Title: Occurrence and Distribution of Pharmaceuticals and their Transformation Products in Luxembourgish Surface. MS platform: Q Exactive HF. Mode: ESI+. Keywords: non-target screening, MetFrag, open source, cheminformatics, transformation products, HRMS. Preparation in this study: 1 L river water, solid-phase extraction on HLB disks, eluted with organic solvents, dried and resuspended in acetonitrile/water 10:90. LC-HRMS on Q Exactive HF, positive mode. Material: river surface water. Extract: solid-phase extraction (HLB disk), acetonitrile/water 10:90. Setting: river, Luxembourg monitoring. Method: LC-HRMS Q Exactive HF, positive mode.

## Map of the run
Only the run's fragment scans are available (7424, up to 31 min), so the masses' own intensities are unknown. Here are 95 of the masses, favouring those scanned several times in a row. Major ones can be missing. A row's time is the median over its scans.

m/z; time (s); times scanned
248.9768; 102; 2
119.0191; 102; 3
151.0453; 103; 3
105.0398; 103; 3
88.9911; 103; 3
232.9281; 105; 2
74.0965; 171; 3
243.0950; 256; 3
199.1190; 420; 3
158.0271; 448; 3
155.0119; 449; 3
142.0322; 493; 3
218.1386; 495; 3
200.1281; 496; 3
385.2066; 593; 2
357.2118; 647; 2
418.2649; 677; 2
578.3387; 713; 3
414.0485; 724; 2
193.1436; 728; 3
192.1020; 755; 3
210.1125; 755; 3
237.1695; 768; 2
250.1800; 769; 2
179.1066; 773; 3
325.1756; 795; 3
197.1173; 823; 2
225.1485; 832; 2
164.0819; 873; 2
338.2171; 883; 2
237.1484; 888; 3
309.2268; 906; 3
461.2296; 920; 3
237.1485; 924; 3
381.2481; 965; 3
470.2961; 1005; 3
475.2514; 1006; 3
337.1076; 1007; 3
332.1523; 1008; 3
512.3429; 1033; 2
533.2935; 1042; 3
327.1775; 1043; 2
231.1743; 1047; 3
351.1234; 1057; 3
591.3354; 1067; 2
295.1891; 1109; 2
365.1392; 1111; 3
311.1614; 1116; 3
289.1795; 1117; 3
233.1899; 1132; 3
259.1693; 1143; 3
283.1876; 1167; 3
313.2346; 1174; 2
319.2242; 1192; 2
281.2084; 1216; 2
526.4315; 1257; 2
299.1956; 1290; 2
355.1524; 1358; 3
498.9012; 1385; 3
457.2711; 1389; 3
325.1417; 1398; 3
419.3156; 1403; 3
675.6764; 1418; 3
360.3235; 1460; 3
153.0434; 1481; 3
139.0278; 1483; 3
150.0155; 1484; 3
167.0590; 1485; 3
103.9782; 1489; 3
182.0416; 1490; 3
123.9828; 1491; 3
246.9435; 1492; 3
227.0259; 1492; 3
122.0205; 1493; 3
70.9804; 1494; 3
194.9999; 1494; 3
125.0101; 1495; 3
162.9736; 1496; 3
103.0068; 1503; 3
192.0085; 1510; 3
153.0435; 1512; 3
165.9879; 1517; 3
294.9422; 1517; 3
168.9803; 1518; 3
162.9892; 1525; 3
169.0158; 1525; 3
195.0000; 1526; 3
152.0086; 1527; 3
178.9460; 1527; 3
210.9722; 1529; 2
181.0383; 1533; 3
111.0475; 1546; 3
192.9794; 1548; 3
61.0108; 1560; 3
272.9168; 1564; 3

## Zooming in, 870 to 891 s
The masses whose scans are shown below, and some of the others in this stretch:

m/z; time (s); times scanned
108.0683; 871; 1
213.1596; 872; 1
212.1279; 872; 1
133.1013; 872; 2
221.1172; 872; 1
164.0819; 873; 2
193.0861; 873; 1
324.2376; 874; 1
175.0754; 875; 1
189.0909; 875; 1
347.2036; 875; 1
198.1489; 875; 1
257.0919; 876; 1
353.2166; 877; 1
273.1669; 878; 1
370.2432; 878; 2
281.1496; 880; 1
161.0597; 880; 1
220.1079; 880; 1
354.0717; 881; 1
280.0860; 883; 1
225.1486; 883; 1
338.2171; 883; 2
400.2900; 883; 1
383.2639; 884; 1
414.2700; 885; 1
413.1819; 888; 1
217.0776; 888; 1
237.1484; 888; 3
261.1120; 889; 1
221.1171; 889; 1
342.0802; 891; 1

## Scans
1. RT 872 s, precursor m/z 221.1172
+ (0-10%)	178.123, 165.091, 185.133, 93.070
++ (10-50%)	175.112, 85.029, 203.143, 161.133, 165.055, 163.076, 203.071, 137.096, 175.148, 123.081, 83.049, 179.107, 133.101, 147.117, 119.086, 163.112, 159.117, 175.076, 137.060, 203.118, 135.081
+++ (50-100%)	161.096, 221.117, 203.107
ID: Ion formula C13H17O3+; adduct and structure open. Confidence 1.00.
Annotated peaks: 83.049 C5H7O+; 85.029 C4H5O2+; 93.070 C7H9+; 119.086 C9H11+; 123.081 C8H11O+ (loss of C5H6O2); 133.101 C10H13+ (loss of C3H4O3); 135.081 C9H11O+ (loss of C4H6O2); 137.060 C8H9O2+ (loss of C5H8O); 137.096 C9H13O+ (loss of C4H4O2); 147.117 C11H15+ (loss of C2H2O3); 159.117 C12H15+ (loss of CH2O3); 161.096 C11H13O+ (loss of C2H4O2); 163.076 C10H11O2+ (loss of C3H6O); 163.112 C11H15O+ (loss of C2H2O2); 165.055 C9H9O3+ (loss of C4H8); 165.091 C10H13O2+ (loss of C3H4O); 175.076 C11H11O2+ (loss of C2H6O); 175.112 C12H15O+ (loss of CH2O2); 179.107 C11H15O2+ (loss of C2H2O); 203.107 C13H15O2+ (loss of H2O); 221.117 C13H17O3+ (precursor)

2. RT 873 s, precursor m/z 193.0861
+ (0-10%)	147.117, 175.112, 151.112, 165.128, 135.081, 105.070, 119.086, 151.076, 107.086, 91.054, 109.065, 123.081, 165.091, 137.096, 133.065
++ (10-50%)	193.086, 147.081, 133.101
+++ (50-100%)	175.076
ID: Ion C11H13O3+, likely [M+H]+ of C11H12O3; structure open. Confidence 0.82.
Annotated peaks: 147.081 C10H11O+ (loss of CH2O2); 175.076 C11H11O2+ (loss of H2O); 193.086 C11H13O3+ (precursor)

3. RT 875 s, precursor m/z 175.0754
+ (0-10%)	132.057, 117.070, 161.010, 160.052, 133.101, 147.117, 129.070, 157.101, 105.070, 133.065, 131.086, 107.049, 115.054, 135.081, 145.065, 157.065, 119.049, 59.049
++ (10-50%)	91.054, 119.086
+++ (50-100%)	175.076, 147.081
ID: Elutes with scan 2, and the two masses fit one molecule, C11H12O3, as [M+H]+ there and [M+H-H2O]+ here. So this ion is probably C11H11O2+.
Annotated peaks: 91.054 C7H7+ (loss of C4H4O2); 105.070 C8H9+ (loss of C3H2O2); 107.049 C7H7O+ (loss of C4H4O); 117.070 C9H9+ (loss of C2H2O2); 119.086 C9H11+ (loss of C2O2); 129.070 C10H9+ (loss of CH2O2); 131.086 C10H11+ (loss of CO2); 132.057 C9H8O+•; 133.065 C9H9O+ (loss of C2H2O); 147.081 C10H11O+ (loss of CO); 175.076 C11H11O2+ (precursor)

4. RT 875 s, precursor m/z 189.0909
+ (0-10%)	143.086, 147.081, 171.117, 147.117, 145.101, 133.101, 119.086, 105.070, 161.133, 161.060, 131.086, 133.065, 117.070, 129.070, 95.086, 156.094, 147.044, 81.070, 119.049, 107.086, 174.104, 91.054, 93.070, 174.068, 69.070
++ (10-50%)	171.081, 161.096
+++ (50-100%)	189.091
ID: Ion formula C12H13O2+; adduct and structure open. Confidence 0.99.
Annotated peaks: 81.070 C6H9+; 105.070 C8H9+ (loss of C4H4O2); 107.086 C8H11+ (loss of C4H2O2); 117.070 C9H9+ (loss of C3H4O2); 119.049 C8H7O+ (loss of C4H6O); 119.086 C9H11+ (loss of C3H2O2); 129.070 C10H9+ (loss of C2H4O2); 131.086 C10H11+ (loss of C2H2O2); 133.065 C9H9O+ (loss of C3H4O); 133.101 C10H13+ (loss of C2O2); 143.086 C11H11+ (loss of CH2O2); 145.101 C11H13+ (loss of CO2); 147.044 C9H7O2+ (loss of C3H6); 147.081 C10H11O+ (loss of C2H2O); 161.060 C10H9O2+ (loss of C2H4); 161.096 C11H13O+ (loss of CO); 171.081 C12H11O+ (loss of H2O); 189.091 C12H13O2+ (precursor)

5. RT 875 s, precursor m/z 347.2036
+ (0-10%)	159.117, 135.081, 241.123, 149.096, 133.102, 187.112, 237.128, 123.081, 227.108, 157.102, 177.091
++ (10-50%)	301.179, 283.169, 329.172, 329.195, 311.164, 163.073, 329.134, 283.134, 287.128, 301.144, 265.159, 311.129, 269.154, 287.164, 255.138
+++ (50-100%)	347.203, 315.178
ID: Mass differences fit H2O to 329.195, CH4O to 315.178. Tentative formulas, best first: C21H31O2S+, score 0.59. Assuming C21H31O2S+: fragment formulas: 329.195 C21H29OS+, 315.178 C20H27OS+, 283.169 C19H23O2+, 269.154 C18H21O2+, 265.159 C19H21O+, 255.138 C17H19O2+, 241.123 C16H17O2+, 227.108 C15H15O2+, 187.112 C13H15O+, 177.091 C11H13O2+, 159.117 C12H15+, 157.102 C12H13+, 149.096 C10H13O+, 135.081 C9H11O+, 133.102 C10H13+, 123.081 C8H11O+.

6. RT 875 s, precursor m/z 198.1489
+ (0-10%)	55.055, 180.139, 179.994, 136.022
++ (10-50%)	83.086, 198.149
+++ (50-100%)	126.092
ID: Ion formula C11H20NO2+; adduct and structure open. Confidence 1.00.
Annotated peaks: 55.055 C4H7+; 83.086 C6H11+; 126.092 C7H12NO+ (loss of C4H8O); 180.139 C11H18NO+ (loss of H2O); 198.149 C11H20NO2+ (precursor)

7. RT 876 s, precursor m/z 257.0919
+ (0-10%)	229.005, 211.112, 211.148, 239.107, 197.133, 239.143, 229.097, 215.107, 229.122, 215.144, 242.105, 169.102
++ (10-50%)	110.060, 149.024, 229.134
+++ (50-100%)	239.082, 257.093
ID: Ion C14H13N2O3+, likely [M+H]+ of C14H12N2O3; structure open. Confidence 0.96.
Annotated peaks: 110.060 C6H8NO+; 149.024 C8H5O3+; 239.082 C14H11N2O2+ (loss of H2O); 257.093 C14H13N2O3+ (precursor)

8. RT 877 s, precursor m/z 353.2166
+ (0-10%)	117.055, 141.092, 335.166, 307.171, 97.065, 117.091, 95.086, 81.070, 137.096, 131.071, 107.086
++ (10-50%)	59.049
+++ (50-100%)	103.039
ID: Ion formula C16H33O8+; adduct and structure open. Confidence 0.99.
Annotated peaks: 59.049 C3H7O+; 103.039 C4H7O3+; 117.055 C5H9O3+

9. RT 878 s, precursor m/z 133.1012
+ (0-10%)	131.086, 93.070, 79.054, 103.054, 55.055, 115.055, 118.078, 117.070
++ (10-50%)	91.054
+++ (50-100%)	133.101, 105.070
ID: Ion formula C10H13+; adduct and structure open. Confidence 1.00.
Annotated peaks: 91.054 C7H7+ (loss of C3H6); 93.070 C7H9+ (loss of C3H4); 105.070 C8H9+ (loss of C2H4); 133.101 C10H13+ (precursor)

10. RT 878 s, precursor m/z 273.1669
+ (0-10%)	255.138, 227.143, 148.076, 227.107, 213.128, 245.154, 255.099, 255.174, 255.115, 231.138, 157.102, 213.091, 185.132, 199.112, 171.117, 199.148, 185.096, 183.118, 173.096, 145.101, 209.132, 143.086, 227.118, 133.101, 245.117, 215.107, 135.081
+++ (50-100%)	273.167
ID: Small ions: 171.117 C13H15+, 157.102 C12H13+, 145.101 C11H13+, 143.086 C11H11+, 133.101 C10H13+.

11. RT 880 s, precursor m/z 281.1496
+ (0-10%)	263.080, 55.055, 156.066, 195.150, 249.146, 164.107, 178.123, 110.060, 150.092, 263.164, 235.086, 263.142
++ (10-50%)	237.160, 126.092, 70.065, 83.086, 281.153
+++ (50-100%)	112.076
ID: Tentative composition C14H21N2O4+. Confidence 0.68.
Annotated peaks: 55.055 C4H7+; 70.065 C4H8N+; 83.086 C6H11+; 112.076 C6H10NO+; 126.092 C7H12NO+; 156.066 C7H10NO3+; 237.160 C13H21N2O2+ (loss of CO2); 281.153 C14H21N2O4+ (precursor)

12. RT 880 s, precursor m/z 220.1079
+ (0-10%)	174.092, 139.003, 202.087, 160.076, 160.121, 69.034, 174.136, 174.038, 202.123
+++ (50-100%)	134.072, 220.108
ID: Ion C11H14N3O2+, likely [M+H]+ of C11H13N3O2; structure open. Confidence 0.90.
Annotated peaks: 134.072 C7H8N3+ (loss of C4H6O2); 220.108 C11H14N3O2+ (precursor)

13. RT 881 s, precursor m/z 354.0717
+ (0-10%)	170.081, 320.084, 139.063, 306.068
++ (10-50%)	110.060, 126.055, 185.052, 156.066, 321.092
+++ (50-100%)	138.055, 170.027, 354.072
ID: [M+H]+, C15H13F2N3O3S, c1(=O)cc[nH]c(CSc2nc3ccc(OC(F)F)cc3[nH]2)c1OC, 4'-O-Demethyl pantoprazole sulfide [level 2].
Annotated peaks: 110.060 C6H8NO+; 126.055 C6H8NO2+ from *c1[nH]ccc(=O)c1OC; 138.055 C7H8NO2+ from *Cc1[nH]ccc(=O)c1OC; 170.027 C7H8NO2S+ from *SCc1[nH]ccc(=O)c1OC; 306.068 C14H10F2N3O3+ (loss of CH4S); 320.084 C15H12F2N3O3+ (loss of H2S); 321.092 C15H13F2N3O3+•; 354.072 C15H14F2N3O3S+ (precursor)

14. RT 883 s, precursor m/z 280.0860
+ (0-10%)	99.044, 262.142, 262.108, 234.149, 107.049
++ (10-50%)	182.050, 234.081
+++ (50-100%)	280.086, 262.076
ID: Ion C11H14N5O2S+, likely [M+H]+ of C11H13N5O2S; structure open. Confidence 0.98. Likely class: Imidazopyrimidines.
Annotated peaks: 99.044 C5H7O2+; 182.050 C6H8N5S+ (loss of C5H6O2); 234.081 C10H12N5S+ (loss of CH2O2); 262.076 C11H12N5OS+ (loss of H2O); 280.086 C11H14N5O2S+ (precursor)
Ranked candidates for C11H13N5O2S [M+H]+: CSc1nc(NCC=C(C)C(=O)O)c2[nH]cnc2n1 (in silico) (0.22); something else (0.78)

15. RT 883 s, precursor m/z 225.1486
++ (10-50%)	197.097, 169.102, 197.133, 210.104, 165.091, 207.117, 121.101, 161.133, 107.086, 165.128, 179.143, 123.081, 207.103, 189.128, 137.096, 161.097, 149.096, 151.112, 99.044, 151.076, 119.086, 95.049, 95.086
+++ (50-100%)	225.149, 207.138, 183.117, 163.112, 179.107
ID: Ion formula C13H21O3+; adduct and structure open. Confidence 0.99.
Annotated peaks: 95.049 C6H7O+; 95.086 C7H11+; 99.044 C5H7O2+; 107.086 C8H11+; 119.086 C9H11+; 121.101 C9H13+; 123.081 C8H11O+; 137.096 C9H13O+ (loss of C4H8O2); 149.096 C10H13O+ (loss of C3H8O2); 151.076 C9H11O2+ (loss of C4H10O); 151.112 C10H15O+ (loss of C3H6O2); 161.097 C11H13O+; 161.133 C12H17+ (loss of CH2O2 + H2O); 163.112 C11H15O+ (loss of C2H6O2); 165.091 C10H13O2+ (loss of C3H8O); 165.128 C11H17O+ (loss of C2H4O2); 179.107 C11H15O2+ (loss of C2H6O); 179.143 C12H19O+ (loss of CH2O2); 189.128 C13H17O+ (loss of 2 H2O); 207.138 C13H19O2+ (loss of H2O); 225.149 C13H21O3+ (precursor)
Ranked candidates for C13H20O3 [M+H]+: Cadopherone D, CCC(C)C1=C2C(=O)OCC2C(C)C(C)O1 (0.06); CC12CCC3(O1)C(C)(C)CCC(=O)C3(C)O2 (0.04); something else (0.90)

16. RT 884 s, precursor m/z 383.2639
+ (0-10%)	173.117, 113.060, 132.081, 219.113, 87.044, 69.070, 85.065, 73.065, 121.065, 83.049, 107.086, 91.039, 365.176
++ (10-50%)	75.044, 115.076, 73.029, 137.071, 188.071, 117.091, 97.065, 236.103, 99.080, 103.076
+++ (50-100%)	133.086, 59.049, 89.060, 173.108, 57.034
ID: Ion C18H39O8+, likely [M+H]+ of C18H38O8; structure open. Confidence 0.82.
Annotated peaks: 57.034 C3H5O+; 59.049 C3H7O+; 69.070 C5H9+; 73.029 C3H5O2+; 73.065 C4H9O+; 75.044 C3H7O2+; 83.049 C5H7O+; 85.065 C5H9O+; 87.044 C4H7O2+; 89.060 C4H9O2+; 97.065 C6H9O+; 99.080 C6H11O+; 103.076 C5H11O2+; 113.060 C6H9O2+; 115.076 C6H11O2+; 117.091 C6H13O2+; 121.065 C8H9O+; 133.086 C6H13O3+; 173.117 C9H17O3+

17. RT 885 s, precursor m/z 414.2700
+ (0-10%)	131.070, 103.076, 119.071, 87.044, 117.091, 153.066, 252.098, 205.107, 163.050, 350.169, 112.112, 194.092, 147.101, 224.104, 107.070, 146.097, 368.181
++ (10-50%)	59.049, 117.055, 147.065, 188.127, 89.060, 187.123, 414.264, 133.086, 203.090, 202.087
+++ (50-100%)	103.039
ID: Ion C18H40NO9+, likely [M+NH4]+ of C18H36O9; structure open. Confidence 0.92. Likely class: Carboxylic acids and derivatives.
Annotated peaks: 59.049 C3H7O+; 87.044 C4H7O2+; 89.060 C4H9O2+; 103.039 C4H7O3+; 103.076 C5H11O2+; 117.055 C5H9O3+; 117.091 C6H13O2+; 119.071 C5H11O3+; 131.070 C6H11O3+; 133.086 C6H13O3+; 147.065 C6H11O4+; 202.087 C12H12NO2+; 205.107 C9H17O5+
Ranked candidates for C18H36O9 [M+NH4]+: CC(C)(C)OC(=O)COCCOCCOCCOCCOCCOCCO (0.53); CCCCOC(=O)COCCOCCOCCOCCOCCOCCO (0.06); something else (0.41)

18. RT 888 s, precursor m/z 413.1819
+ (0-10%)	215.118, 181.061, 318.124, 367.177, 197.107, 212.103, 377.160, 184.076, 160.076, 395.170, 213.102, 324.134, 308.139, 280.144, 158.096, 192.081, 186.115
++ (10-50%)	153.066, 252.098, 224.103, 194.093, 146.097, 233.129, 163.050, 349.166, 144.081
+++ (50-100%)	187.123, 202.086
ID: Tentative composition C21H25N4O5+. Confidence 0.89.
Annotated peaks: 144.081 C10H10N+; 146.097 C10H12N+; 153.066 C7H9N2O2+; 160.076 C10H10NO+; 163.050 C8H7N2O2+; 181.061 C8H9N2O3+; 184.076 C12H10NO+; 187.123 C12H15N2+; 194.093 C9H12N3O2+; 197.107 C13H13N2+; 202.086 C12H12NO2+; 212.103 C9H14N3O3+; 215.118 C13H15N2O+; 224.103 C10H14N3O3+; 233.129 C13H17N2O2+; 252.098 C11H14N3O4+; 318.124 C19H16N3O2+; 349.166 C20H21N4O2+ (loss of CH2O2 + H2O); 367.177 C20H23N4O3+ (loss of CH2O2); 377.160 C21H21N4O3+ (loss of 2 H2O); 395.170 C21H23N4O4+ (loss of H2O)

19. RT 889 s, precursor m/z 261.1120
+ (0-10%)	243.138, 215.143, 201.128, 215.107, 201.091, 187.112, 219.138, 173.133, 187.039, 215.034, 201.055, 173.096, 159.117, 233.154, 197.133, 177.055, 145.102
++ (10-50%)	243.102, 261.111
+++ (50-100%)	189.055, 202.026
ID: Ion formula C15H17O4+; adduct and structure open. Confidence 1.00. Likely class: Coumarins and derivatives.
Annotated peaks: 189.055 C11H9O3+ (loss of C4H8O); 243.102 C15H15O3+ (loss of H2O); 261.111 C15H17O4+ (precursor)

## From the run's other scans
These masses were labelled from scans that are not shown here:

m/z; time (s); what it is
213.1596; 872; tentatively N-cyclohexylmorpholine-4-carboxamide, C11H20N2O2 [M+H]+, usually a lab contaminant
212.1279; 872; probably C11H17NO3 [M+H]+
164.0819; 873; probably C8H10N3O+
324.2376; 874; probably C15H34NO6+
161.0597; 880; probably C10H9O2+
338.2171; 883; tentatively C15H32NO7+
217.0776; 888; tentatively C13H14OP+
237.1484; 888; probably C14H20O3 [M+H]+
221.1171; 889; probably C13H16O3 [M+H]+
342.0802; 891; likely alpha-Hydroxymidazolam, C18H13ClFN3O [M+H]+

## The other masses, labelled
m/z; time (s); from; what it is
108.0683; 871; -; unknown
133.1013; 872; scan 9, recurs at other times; C10H13+ (perhaps background, or a peak's tail)
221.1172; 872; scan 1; C13H17O3+
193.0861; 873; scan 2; probably C11H12O3 [M+H]+
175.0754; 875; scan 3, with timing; probably [M+H-H2O]+ of the molecule that gives 193.0861 (C11H12O3)
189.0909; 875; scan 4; C12H13O2+
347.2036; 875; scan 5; unknown
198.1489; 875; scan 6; C11H20NO2+
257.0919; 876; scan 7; probably C14H12N2O3 [M+H]+
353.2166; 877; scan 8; C16H33O8+
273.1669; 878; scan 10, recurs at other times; unknown (perhaps background, or a peak's tail)
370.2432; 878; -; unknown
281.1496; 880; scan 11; tentatively C14H21N2O4+
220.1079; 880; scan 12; probably C11H13N3O2 [M+H]+
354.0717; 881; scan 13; putatively 4'-O-Demethyl pantoprazole sulfide, C15H13F2N3O3S [M+H]+
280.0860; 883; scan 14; probably C11H13N5O2S [M+H]+
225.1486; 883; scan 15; C13H21O3+
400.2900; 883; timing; probably [M+NH4]+ of the molecule that gives 383.2639 (C18H38O8)
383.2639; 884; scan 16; probably C18H38O8 [M+H]+
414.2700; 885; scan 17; probably C18H36O9 [M+NH4]+
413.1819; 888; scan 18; tentatively C21H25N4O5+
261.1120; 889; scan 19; C15H17O4+

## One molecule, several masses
- At 873 s, 2 masses probably come from one molecule, C11H12O3: 193.0861 [M+H]+ and 175.0754 [M+H-H2O]+.
- At 884 s, 2 masses probably come from one molecule, C18H38O8: 383.2639 [M+H]+ and 400.2900 [M+NH4]+.